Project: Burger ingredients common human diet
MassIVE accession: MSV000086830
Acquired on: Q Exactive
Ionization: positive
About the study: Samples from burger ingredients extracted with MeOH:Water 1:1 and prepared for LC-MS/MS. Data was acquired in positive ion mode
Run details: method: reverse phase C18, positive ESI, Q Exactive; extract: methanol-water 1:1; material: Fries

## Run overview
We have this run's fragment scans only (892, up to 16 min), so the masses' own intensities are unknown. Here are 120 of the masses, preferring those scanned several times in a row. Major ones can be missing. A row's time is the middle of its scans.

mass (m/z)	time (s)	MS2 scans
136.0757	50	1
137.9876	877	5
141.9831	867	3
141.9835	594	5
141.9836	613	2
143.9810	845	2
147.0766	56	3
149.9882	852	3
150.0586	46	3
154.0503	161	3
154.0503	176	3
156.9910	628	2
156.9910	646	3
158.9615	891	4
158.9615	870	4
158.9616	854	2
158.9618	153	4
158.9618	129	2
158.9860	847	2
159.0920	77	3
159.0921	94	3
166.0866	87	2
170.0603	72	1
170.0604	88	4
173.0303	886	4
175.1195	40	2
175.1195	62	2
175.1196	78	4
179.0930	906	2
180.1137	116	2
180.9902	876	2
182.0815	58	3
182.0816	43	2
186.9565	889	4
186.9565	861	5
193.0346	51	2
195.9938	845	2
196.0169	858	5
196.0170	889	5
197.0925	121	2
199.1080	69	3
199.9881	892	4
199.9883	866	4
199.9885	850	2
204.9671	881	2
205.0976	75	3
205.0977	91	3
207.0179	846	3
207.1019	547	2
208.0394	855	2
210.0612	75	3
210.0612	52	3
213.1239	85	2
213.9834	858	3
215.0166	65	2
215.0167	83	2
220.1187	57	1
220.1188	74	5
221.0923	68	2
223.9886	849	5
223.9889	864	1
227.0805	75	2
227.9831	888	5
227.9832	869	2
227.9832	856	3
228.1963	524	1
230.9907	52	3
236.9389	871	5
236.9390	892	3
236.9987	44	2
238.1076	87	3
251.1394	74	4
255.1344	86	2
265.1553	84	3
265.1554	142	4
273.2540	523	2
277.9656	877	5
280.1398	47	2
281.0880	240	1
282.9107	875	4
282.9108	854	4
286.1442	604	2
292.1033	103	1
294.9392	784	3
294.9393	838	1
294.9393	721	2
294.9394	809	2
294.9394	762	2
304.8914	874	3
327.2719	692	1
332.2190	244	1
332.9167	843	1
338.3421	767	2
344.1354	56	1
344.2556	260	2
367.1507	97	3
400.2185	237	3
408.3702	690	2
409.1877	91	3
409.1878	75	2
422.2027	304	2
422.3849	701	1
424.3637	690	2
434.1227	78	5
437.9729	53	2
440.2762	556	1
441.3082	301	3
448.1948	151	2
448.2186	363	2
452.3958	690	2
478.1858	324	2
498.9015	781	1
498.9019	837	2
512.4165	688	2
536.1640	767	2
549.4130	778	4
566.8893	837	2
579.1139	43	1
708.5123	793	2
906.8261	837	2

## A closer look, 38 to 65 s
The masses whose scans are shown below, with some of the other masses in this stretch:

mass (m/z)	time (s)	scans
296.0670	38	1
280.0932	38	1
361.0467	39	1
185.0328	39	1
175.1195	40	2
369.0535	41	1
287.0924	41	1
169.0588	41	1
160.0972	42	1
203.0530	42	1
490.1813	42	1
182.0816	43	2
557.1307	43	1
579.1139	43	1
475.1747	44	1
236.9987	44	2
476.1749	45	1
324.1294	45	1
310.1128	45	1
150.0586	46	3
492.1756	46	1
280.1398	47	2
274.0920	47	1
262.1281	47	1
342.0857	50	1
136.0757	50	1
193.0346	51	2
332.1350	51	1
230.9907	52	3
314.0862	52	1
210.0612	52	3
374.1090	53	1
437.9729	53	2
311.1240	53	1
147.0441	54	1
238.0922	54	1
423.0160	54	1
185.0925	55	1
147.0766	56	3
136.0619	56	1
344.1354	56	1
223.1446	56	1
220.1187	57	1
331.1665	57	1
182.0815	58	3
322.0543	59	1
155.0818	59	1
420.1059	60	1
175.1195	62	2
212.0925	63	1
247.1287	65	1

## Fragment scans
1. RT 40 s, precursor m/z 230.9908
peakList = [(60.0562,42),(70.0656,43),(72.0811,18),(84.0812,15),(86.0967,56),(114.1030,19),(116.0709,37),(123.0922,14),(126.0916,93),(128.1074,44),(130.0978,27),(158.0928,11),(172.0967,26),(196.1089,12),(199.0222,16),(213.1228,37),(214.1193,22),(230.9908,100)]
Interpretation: No formula scored well. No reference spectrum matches.

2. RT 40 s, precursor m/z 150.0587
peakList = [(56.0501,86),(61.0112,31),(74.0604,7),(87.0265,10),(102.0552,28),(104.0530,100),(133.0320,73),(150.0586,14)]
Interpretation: Neutral formula C5H11NO2S ([M+H]+); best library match Methionine, SMILES O=C(O)C(N)CCSC. A positional isomer or stereoisomer could give the same spectrum. Compound class: Organic acids and derivatives > Carboxylic acids and derivatives.
Assigned peaks: m/z 150.0586 C5H12NO2S+ (precursor); m/z 133.0320 C5H9O2S+ (NH3 lost); m/z 104.0530 C4H10NS+ (CH2O2 lost); m/z 102.0552 C4H8NO2+ (CH4S lost); m/z 87.0265 C4H7S+ (CH5NO2 lost); m/z 74.0604 C3H8NO+ (C2H4OS lost); m/z 61.0112 C2H5S+ (C3H7NO2 lost); m/z 56.0501 C3H6N+ (C2H6O2S lost)

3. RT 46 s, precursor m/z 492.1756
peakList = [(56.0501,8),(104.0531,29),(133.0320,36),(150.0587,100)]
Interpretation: Fragments with one fitting formula: 56.0501 C3H6N+. Formula candidates: C17H34NO13S+ 0.15. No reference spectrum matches.

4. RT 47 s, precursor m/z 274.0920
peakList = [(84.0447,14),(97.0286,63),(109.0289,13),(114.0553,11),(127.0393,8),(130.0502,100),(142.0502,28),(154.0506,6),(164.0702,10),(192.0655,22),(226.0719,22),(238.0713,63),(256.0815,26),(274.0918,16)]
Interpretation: Composition C11H16NO7+; not identified further. Confidence 0.99. Likely class: Carboxylic acids and derivatives.
Ranked candidates for C11H17NO8 [M+H-H2O]+: 12% N-Fructosyl pyroglutamate, O=C(O)C1CCC(=O)N1CC1(O)OC(CO)C(O)C1O; 7% O=C(O)C1CCC(=O)N1CC1(O)OCC(O)C(O)C1O; 4% O=C(CN1C(=O)CCC1C(=O)O)C(O)C(O)C(O)CO; 77% something else
Assigned peaks: m/z 274.0918 C11H16NO7+ (precursor); m/z 256.0815 C11H14NO6+ (H2O lost); m/z 238.0713 C11H12NO5+ (2 H2O lost); m/z 226.0719 C10H12NO5+ (CH4O2 lost); m/z 192.0655 C10H10NO3+; m/z 164.0702 C9H10NO2+ (C2H6O5 lost); m/z 154.0506 C7H8NO3+ (C4H8O4 lost); m/z 142.0502 C6H8NO3+ (C5H8O4 lost); m/z 130.0502 C5H8NO3+ (C6H8O4 lost); m/z 127.0393 C6H7O3+ (C5H9NO4 lost); m/z 114.0553 C5H8NO2+ (C6H8O5 lost); m/z 109.0289 C6H5O2+ (C5H11NO5 lost); m/z 97.0286 C5H5O2+ (C6H11NO5 lost); m/z 84.0447 C4H6NO+ (C7H10O6 lost)

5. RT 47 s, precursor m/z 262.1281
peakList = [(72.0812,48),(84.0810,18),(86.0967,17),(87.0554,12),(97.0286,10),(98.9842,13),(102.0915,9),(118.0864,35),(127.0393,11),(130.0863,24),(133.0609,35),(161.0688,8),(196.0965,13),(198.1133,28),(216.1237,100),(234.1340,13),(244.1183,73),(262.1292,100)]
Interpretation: Composition C11H20NO6+; not identified further. Confidence 1.00. Likely class: Carboxylic acids and derivatives.
Assigned peaks: m/z 262.1292 C11H20NO6+ (precursor); m/z 244.1183 C11H18NO5+ (H2O lost); m/z 234.1340 C10H20NO5+ (CO lost); m/z 216.1237 C10H18NO4+ (CH2O2 lost); m/z 198.1133 C10H16NO3+ (CH2O2 + H2O lost); m/z 196.0965 C10H14NO3+; m/z 130.0863 C6H12NO2+ (C5H8O4 lost); m/z 127.0393 C6H7O3+ (C5H13NO3 lost); m/z 118.0864 C5H12NO2+ (C6H8O4 lost); m/z 102.0915 C5H12NO+ (C6H8O5 lost); m/z 97.0286 C5H5O2+ (C6H15NO4 lost); m/z 86.0967 C5H12N+ (C6H8O6 lost); m/z 84.0810 C5H10N+ (C6H10O6 lost); m/z 72.0812 C4H10N+ (C7H10O6 lost)

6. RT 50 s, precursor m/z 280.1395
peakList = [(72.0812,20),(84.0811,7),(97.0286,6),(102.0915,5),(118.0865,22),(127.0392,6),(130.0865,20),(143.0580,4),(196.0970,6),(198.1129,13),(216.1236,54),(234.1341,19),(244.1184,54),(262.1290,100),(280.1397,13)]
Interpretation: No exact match. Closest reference: a known compound, CC(C)(C)C(N)C(=O)OCC(=O)C(O)C(O)C(O)CO ([M+H]+ 294.1547), shifted by -14.0157 (-CH2). Ion C11H22NO7+, neutral C11H21NO7. Most simply one CH2 fewer (demethylated form or lower homolog), position undetermined. The link is tentative.
Assigned peaks: m/z 280.1397 C11H22NO7+ (precursor); m/z 262.1290 C11H20NO6+ (H2O lost); m/z 244.1184 C11H18NO5+ (2 H2O lost); m/z 234.1341 C10H20NO5+ (CH2O2 lost); m/z 216.1236 C10H18NO4+ (CH2O2 + H2O lost); m/z 198.1129 C10H16NO3+; m/z 196.0970 C10H14NO3+; m/z 130.0865 C6H12NO2+ (C5H10O5 lost); m/z 118.0865 C5H12NO2+ (C6H10O5 lost); m/z 102.0915 C5H12NO+ (C6H10O6 lost); m/z 97.0286 C5H5O2+; m/z 84.0811 C5H10N+ (C6H12O7 lost); m/z 72.0812 C4H10N+

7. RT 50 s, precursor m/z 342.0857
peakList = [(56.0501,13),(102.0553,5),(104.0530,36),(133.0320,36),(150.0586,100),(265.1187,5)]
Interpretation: C11H20NO9S+; most likely C11H19NO9S as [M+H]+. No structure assigned. Confidence 0.94. Likely class: Carboxylic acids and derivatives.
Assigned peaks: m/z 150.0586 C5H12NO2S+ (C6H8O7 lost); m/z 133.0320 C5H9O2S+; m/z 104.0530 C4H10NS+; m/z 102.0553 C4H8NO2+; m/z 56.0501 C3H6N+

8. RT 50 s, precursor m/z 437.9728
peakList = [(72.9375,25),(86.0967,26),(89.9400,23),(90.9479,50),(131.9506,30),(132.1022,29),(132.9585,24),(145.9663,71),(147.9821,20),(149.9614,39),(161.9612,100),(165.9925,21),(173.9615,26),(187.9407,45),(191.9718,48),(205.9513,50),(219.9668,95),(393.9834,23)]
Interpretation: Reads as inorganic or metal-containing ion. Confidence 0.80.

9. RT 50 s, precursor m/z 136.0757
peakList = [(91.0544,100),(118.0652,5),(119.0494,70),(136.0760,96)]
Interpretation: Composition C8H10NO+; not identified further. Possibly formed in the source. Confidence 1.00.
Assigned peaks: m/z 136.0760 C8H10NO+ (precursor); m/z 119.0494 C8H7O+ (NH3 lost); m/z 118.0652 C8H8N+ (H2O lost); m/z 91.0544 C7H7+ (CH3NO lost)

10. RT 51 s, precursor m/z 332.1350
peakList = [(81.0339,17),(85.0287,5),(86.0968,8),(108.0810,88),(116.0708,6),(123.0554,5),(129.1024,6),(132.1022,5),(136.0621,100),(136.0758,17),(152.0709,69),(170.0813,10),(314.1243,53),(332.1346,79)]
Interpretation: Composition C14H22NO8+; not identified further. Confidence 1.00. Likely class: Pyridines and derivatives.
Assigned peaks: m/z 332.1346 C14H22NO8+ (precursor); m/z 314.1243 C14H20NO7+ (H2O lost); m/z 170.0813 C8H12NO3+ (C6H10O5 lost); m/z 152.0709 C8H10NO2+ (C6H12O6 lost); m/z 136.0758 C8H10NO+ (C6H12O7 lost); m/z 132.1022 C6H14NO2+; m/z 116.0708 C5H10NO2+; m/z 108.0810 C7H10N+; m/z 86.0968 C5H12N+; m/z 85.0287 C4H5O2+; m/z 81.0339 C5H5O+

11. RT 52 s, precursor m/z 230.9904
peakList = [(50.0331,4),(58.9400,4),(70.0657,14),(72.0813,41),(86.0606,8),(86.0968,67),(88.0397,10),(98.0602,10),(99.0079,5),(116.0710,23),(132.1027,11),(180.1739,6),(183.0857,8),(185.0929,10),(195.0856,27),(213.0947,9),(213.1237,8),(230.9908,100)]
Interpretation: No formula scored well. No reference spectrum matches.

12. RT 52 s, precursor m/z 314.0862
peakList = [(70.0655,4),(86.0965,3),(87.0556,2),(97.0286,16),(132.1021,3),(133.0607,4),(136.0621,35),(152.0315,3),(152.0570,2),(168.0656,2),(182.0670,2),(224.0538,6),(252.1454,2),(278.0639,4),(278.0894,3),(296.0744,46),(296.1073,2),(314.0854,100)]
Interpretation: [M+Na]+ of C11H17NO8; a weak lead is N-Fructosyl pyroglutamate, O=C(O)C1CCC(=O)N1CC1(O)OC(CO)C(O)C1O or something close to it. Confidence 0.51.
Ranked candidates for C11H17NO8 [M+Na]+: 16% N-Fructosyl pyroglutamate, O=C(O)C1CCC(=O)N1CC1(O)OC(CO)C(O)C1O; 8% O=C(O)C1CCC(=O)N1CC1(O)OCC(O)C(O)C1O; 5% O=C(CN1C(=O)CCC1C(=O)O)C(O)C(O)C(O)CO; 71% something else
Assigned peaks: m/z 314.0854 C11H17NNaO8+ (precursor); m/z 296.0744 C11H15NNaO7+ (H2O lost); m/z 224.0538 C8H11NNaO5+ (C3H6O3 lost); m/z 182.0670 C5H12NO6+ (C6H5NaO2 lost); m/z 168.0656 C8H10NO3+ (C3H7NaO5 lost); m/z 152.0315 C5H7NNaO3+ (C6H10O5 lost); m/z 132.1021 C6H14NO2+ (C5H3NaO6 lost); m/z 97.0286 C5H5O2+; m/z 86.0965 C5H12N+; m/z 70.0655 C4H8N+

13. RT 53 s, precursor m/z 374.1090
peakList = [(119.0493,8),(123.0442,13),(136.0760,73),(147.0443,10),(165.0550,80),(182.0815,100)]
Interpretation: The ion is best explained as C15H20NO10+.
Assigned peaks: m/z 182.0815 C9H12NO3+ (C6H8O7 lost); m/z 165.0550 C9H9O3+; m/z 147.0443 C9H7O2+; m/z 123.0442 C7H7O2+; m/z 119.0493 C8H7O+

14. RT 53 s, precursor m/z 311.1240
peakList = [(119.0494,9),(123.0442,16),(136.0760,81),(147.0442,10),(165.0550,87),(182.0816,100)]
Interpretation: Neutral formula C14H18N2O6 ([M+H]+); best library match Glutamyltyrosine, SMILES NC(CCC(O)=NC(Cc1ccc(O)cc1)C(=O)O)C(=O)O. No standard was run, so an isomer is possible. Compound class: Organic acids and derivatives / Carboxylic acids and derivatives.
Assigned peaks: m/z 182.0816 C9H12NO3+ (C5H7NO3 lost); m/z 165.0550 C9H9O3+ (*C(Cc1ccc(O)cc1)C(=O)O); m/z 147.0442 C9H7O2+ (C5H12N2O4 lost); m/z 136.0760 C8H10NO+ tyrosine immonium; m/z 123.0442 C7H7O2+ (C7H12N2O4 lost); m/z 119.0494 C8H7O+ (C6H12N2O5 lost)

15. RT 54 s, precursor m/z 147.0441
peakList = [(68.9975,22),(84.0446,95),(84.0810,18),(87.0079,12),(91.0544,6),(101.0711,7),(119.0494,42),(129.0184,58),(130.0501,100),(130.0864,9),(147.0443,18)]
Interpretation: Losses from the precursor: CO to 119.0494, C6H6 to 68.9975. Fragments with one fitting formula: 91.0544 C7H7+, 84.0810 C5H10N+, 84.0446 C4H6NO+. Often a marker: 84.0810 (lysine or pipecolate immonium), 84.0446 (glutamate or glutamine fragment); isomers are possible. No formula scored well. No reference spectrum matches.

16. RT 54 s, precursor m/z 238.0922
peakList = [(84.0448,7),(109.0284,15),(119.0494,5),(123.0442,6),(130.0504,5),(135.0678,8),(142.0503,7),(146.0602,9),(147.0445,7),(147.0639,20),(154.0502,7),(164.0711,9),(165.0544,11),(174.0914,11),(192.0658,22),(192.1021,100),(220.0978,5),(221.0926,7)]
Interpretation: Composition C8H16NO7+; not identified further. This scan alone may not settle the call. Some main peaks are unassigned, so the spectrum may be mixed.

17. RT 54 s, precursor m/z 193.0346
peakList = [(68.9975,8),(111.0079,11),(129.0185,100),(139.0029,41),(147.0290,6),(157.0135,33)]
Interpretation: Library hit: Citric acid; C6H8O7; [M+H]+; O=C(O)CC(O)(CC(=O)O)C(=O)O. No standard was run, so an isomer is possible.
Assigned peaks: m/z 157.0135 C6H5O5+ (2 H2O lost); m/z 147.0290 C5H7O5+ (CH2O2 lost); m/z 129.0185 C5H5O4+ (CH2O2 + H2O lost); m/z 111.0079 C5H3O3+; m/z 68.9975 C3HO2+ (C3H8O5 lost)

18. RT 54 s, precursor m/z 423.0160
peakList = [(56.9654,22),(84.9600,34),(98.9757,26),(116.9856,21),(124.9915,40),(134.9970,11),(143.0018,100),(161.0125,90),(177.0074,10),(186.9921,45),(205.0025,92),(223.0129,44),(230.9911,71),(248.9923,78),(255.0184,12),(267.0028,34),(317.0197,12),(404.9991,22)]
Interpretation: Probably not a sample metabolite as such: calcium adduct ion, CaC18H11N2O8+. Confidence 0.56.

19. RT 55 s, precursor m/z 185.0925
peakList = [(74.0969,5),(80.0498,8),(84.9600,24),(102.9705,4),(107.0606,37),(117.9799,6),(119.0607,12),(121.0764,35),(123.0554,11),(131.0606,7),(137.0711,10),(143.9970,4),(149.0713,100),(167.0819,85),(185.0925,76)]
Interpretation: Composition C8H13N2O3+; not identified further. Confidence 1.00. Likely class: Diazines.
Assigned peaks: m/z 185.0925 C8H13N2O3+ (precursor); m/z 167.0819 C8H11N2O2+ (H2O lost); m/z 149.0713 C8H9N2O+ (2 H2O lost); m/z 137.0711 C7H9N2O+ (CH4O2 lost); m/z 131.0606 C8H7N2+ (3 H2O lost); m/z 123.0554 C6H7N2O+ (C2H6O2 lost); m/z 121.0764 C7H9N2+ (CH2O2 + H2O lost); m/z 119.0607 C7H7N2+; m/z 107.0606 C6H7N2+ (C2H6O3 lost); m/z 80.0498 C5H6N+ (C3H7NO3 lost)

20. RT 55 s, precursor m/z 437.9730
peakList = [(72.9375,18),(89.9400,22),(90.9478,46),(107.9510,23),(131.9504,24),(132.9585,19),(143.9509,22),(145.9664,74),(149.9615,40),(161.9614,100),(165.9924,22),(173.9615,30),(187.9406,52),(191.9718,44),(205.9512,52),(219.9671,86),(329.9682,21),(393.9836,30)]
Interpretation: Reads as inorganic or metal-containing ion. Confidence 0.80.

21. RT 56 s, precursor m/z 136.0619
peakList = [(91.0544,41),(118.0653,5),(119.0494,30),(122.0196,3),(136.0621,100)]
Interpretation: Composition C5H6N5+; not identified further.

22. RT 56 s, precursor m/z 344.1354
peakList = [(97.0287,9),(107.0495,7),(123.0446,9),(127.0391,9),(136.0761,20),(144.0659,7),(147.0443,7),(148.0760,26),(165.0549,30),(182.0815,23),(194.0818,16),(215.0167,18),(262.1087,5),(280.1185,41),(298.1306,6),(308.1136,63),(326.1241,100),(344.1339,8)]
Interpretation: C15H22NO8+; most likely C15H21NO8 as [M+H]+. No structure assigned. Confidence 0.98.
Ranked candidates for C15H21NO8 [M+H]+: 18% N-(1-deoxy-fructopyranos-1-yl)-tyrosine betaine, O=C(O)C(Cc1ccc(O)cc1)NCC1(O)OCC(O)C(O)C1O; 17% N-Fructosyl tyrosine, O=C(O)C(Cc1ccc(O)cc1)NCC1(O)OC(CO)C(O)C1O; 3% O=C(O)C(Cc1ccc(O)cc1)NCC(=O)C(O)C(O)C(O)CO; 62% something else
Assigned peaks: m/z 344.1339 C15H22NO8+ (precursor); m/z 326.1241 C15H20NO7+ (H2O lost); m/z 308.1136 C15H18NO6+ (2 H2O lost); m/z 280.1185 C14H18NO5+ (CH2O2 + H2O lost); m/z 262.1087 C14H16NO4+; m/z 194.0818 C10H12NO3+ (C5H10O5 lost); m/z 182.0815 C9H12NO3+ (C6H10O5 lost); m/z 165.0549 C9H9O3+ (C6H13NO5 lost); m/z 148.0760 C9H10NO+ (C6H12O7 lost); m/z 147.0443 C9H7O2+ (C6H15NO6 lost); m/z 144.0659 C6H10NO3+; m/z 136.0761 C8H10NO+; m/z 127.0391 C6H7O3+; m/z 123.0446 C7H7O2+; m/z 107.0495 C7H7O+; m/z 97.0287 C5H5O2+

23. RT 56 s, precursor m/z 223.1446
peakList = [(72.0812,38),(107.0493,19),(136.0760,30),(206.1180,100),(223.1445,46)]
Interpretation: Composition C12H19N2O2+; not identified further. Confidence 1.00.
Assigned peaks: m/z 223.1445 C12H19N2O2+ (precursor); m/z 206.1180 C12H16NO2+ (NH3 lost); m/z 136.0760 C8H10NO+ (C4H9NO lost); m/z 107.0493 C7H7O+ (C5H12N2O lost); m/z 72.0812 C4H10N+ (C8H9NO2 lost)

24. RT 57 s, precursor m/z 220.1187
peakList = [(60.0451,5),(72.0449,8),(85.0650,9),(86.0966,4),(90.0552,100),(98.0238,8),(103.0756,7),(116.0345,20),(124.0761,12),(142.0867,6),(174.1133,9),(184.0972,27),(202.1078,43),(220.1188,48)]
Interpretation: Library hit: pantothenic acid; C9H17NO5; [M+H]+; CC(C)(CO)C(O)C(=O)NCCC(=O)O. Stereochemistry is not determined. Belongs to Organic oxygen compounds > Organooxygen compounds.
Assigned peaks: m/z 220.1188 C9H18NO5+ (precursor); m/z 202.1078 C9H16NO4+ (H2O lost); m/z 184.0972 C9H14NO3+ (2 H2O lost); m/z 174.1133 C8H16NO3+ (CH2O2 lost); m/z 142.0867 C7H12NO2+ (C2H6O3 lost); m/z 124.0761 C7H10NO+; m/z 116.0345 C4H6NO3+ (*C(=O)NCCC(=O)O); m/z 103.0756 C5H11O2+ (*C(O)C(C)(C)CO); m/z 98.0238 C4H4NO2+; m/z 90.0552 C3H8NO2+ (C6H10O3 lost); m/z 86.0966 C5H12N+ (C4H6O5 lost); m/z 85.0650 C5H9O+ (C4H9NO4 lost); m/z 72.0449 C3H6NO+ (C6H12O4 lost)

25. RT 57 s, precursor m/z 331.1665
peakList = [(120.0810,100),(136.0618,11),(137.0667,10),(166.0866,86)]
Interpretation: Composition C18H23N2O4+; not identified further. Confidence 1.00. Likely class: Carboxylic acids and derivatives.
Assigned peaks: m/z 166.0866 C9H12NO2+ (C9H11NO2 lost); m/z 120.0810 C8H10N+

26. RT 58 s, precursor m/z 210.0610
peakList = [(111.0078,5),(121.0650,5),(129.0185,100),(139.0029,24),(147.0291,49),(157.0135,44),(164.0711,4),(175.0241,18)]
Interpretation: Appears at about the same time as scan 17, and the two masses fit one molecule, C6H8O7, as [M+H]+ there and [M+NH4]+ here. Putatively Citric acid (C6H8O7, [M+NH4]+): C(=O)(O)CC(O)(CC(=O)O)C(=O)O A positional isomer or stereoisomer could give the same spectrum. (Carboxylic acids and derivatives).
Assigned peaks: m/z 175.0241 C6H7O6+ (H2O + NH3 lost); m/z 157.0135 C6H5O5+ (2 H2O + NH3 lost); m/z 147.0291 C5H7O5+ (CH5NO2 lost); m/z 129.0185 C5H5O4+; m/z 111.0078 C5H3O3+

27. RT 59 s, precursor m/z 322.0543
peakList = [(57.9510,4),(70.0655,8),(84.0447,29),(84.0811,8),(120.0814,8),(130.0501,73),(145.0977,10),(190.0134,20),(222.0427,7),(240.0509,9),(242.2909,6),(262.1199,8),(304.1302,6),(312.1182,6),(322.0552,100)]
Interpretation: Formula candidates: C12H13NNaO8+ 0.61. The first would be C12H13NO8 as [M+Na]+. Under C12H13NNaO8+: fragment formulas: 240.0509 C10H10NO6+, 130.0501 C5H8NO3+, 120.0814 C8H10N+, 84.0811 C5H10N+, 84.0447 C4H6NO+, 70.0655 C4H8N+. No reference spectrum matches.

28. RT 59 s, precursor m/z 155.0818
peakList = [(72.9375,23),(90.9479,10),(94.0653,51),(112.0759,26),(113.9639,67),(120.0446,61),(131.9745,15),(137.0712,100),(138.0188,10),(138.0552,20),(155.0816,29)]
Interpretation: C7H11N2O2+; most likely C7H10N2O2 as [M+H]+. No structure assigned. Confidence 0.73.
Assigned peaks: m/z 155.0816 C7H11N2O2+ (precursor); m/z 138.0552 C7H8NO2+ (NH3 lost); m/z 137.0712 C7H9N2O+ (H2O lost); m/z 120.0446 C7H6NO+ (H2O + NH3 lost); m/z 112.0759 C6H10NO+ (HNCO lost); m/z 94.0653 C6H8N+ (CH3NO2 lost)

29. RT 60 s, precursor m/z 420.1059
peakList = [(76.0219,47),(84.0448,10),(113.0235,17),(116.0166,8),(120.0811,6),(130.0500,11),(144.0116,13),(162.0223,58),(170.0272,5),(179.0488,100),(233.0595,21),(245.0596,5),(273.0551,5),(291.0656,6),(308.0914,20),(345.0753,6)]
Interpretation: C15H22N3O9S+; most likely C15H21N3O9S as [M+H]+. No structure assigned. Confidence 0.89.
Assigned peaks: m/z 345.0753 C13H17N2O7S+ (C2H5NO2 lost); m/z 308.0914 C10H18N3O6S+ (C5H4O3 lost); m/z 291.0656 C10H15N2O6S+ (C5H7NO3 lost); m/z 273.0551 C10H13N2O5S+ (C5H9NO4 lost); m/z 245.0596 C9H13N2O4S+ (C6H9NO5 lost); m/z 233.0595 C8H13N2O4S+ (C7H9NO5 lost); m/z 170.0272 C7H8NO2S+; m/z 162.0223 C5H8NO3S+; m/z 144.0116 C5H6NO2S+; m/z 130.0500 C5H8NO3+; m/z 120.0811 C8H10N+; m/z 116.0166 C4H6NOS+; m/z 113.0235 C5H5O3+; m/z 84.0448 C4H6NO+; m/z 76.0219 C2H6NS+

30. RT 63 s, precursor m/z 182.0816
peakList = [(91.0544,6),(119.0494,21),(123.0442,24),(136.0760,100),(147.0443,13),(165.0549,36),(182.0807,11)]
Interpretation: [M+H]+ of Tyrosine (C9H11NO3); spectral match. Oc1ccc(CC(N)C(=O)O)cc1 Regioisomers cannot be ruled out by MS2. Belongs to Organic acids and derivatives / Carboxylic acids and derivatives.
Assigned peaks: m/z 182.0807 C9H12NO3+ (precursor); m/z 165.0549 C9H9O3+ (NH3 lost); m/z 147.0443 C9H7O2+ (H2O + NH3 lost); m/z 136.0760 C8H10NO+ (CH2O2 lost); m/z 123.0442 C7H7O2+ (C2H5NO lost); m/z 119.0494 C8H7O+ (CH5NO2 lost); m/z 91.0544 C7H7+ (C2H5NO3 lost)

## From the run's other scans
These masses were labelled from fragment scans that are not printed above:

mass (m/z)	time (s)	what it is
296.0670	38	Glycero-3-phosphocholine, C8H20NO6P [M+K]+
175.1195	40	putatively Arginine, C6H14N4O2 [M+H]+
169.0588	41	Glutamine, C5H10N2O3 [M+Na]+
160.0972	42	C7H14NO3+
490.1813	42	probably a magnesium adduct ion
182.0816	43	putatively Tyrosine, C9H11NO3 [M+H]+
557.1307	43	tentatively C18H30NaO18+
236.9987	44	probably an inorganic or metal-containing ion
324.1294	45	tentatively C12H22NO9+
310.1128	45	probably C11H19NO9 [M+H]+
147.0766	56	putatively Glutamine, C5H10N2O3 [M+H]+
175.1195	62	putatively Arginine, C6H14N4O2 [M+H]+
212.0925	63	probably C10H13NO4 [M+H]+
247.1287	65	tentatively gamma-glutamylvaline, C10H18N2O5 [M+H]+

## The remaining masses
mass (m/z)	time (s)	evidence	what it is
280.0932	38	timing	probably [M+Na]+ of the molecule that gives 296.0670 (Glycero-3-phosphocholine)
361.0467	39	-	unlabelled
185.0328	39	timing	probably [M+K]+ of the molecule that gives 169.0588 (Glutamine)
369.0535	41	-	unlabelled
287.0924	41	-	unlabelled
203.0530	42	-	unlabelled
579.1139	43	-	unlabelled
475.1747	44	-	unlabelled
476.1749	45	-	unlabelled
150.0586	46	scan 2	putatively Methionine, C5H11NO2S [M+H]+
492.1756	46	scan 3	unlabelled
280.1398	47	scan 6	probably C11H21NO7 [M+H]+
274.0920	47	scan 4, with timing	probably [M+H-2H2O]+ of the molecule that gives 310.1128 (C11H19NO9)
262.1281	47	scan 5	C11H20NO6+
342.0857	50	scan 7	probably C11H19NO9S [M+H]+
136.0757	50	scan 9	C8H10NO+
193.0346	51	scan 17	putatively Citric acid, C6H8O7 [M+H]+
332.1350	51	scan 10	C14H22NO8+
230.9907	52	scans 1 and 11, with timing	probably [M+K]+ of the molecule that gives 193.0346 (putatively Citric acid)
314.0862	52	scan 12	tentatively N-Fructosyl pyroglutamate or an isomer, C11H17NO8 [M+Na]+
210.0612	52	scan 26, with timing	probably [M+NH4]+ of the molecule that gives 193.0346 (putatively Citric acid)
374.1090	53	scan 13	C15H20NO10+
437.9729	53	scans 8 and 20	probably an inorganic or metal-containing ion
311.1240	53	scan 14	putatively Glutamyltyrosine, C14H18N2O6 [M+H]+
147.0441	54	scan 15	unlabelled
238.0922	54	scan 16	probably C8H16NO7+ (the spectrum may be mixed)
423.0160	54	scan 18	probably a calcium adduct ion
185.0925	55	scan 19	C8H13N2O3+
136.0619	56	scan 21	probably C5H6N5+
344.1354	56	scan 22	probably C15H21NO8 [M+H]+
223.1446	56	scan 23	C12H19N2O2+
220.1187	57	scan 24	putatively pantothenic acid, C9H17NO5 [M+H]+
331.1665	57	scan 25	C18H23N2O4+
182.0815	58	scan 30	putatively Tyrosine, C9H11NO3 [M+H]+
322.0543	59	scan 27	unlabelled
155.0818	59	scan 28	probably C7H10N2O2 [M+H]+
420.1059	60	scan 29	probably C15H21N3O9S [M+H]+

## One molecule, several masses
- At 38 s, 2 masses probably come from one molecule, Glycero-3-phosphocholine (C8H20NO6P): 296.0670 [M+K]+ and 280.0932 [M+Na]+.
- At 41 s, 2 masses probably come from one molecule, Glutamine (C5H10N2O3): 169.0588 [M+Na]+ and 185.0328 [M+K]+.
- At 45 s, 2 masses probably come from one molecule, C11H19NO9: 310.1128 [M+H]+ and 274.0920 [M+H-2H2O]+.
- At 51 s, 3 masses probably come from one molecule, putatively Citric acid (C6H8O7): 193.0346 [M+H]+, 210.0612 [M+NH4]+ and 230.9907 [M+K]+.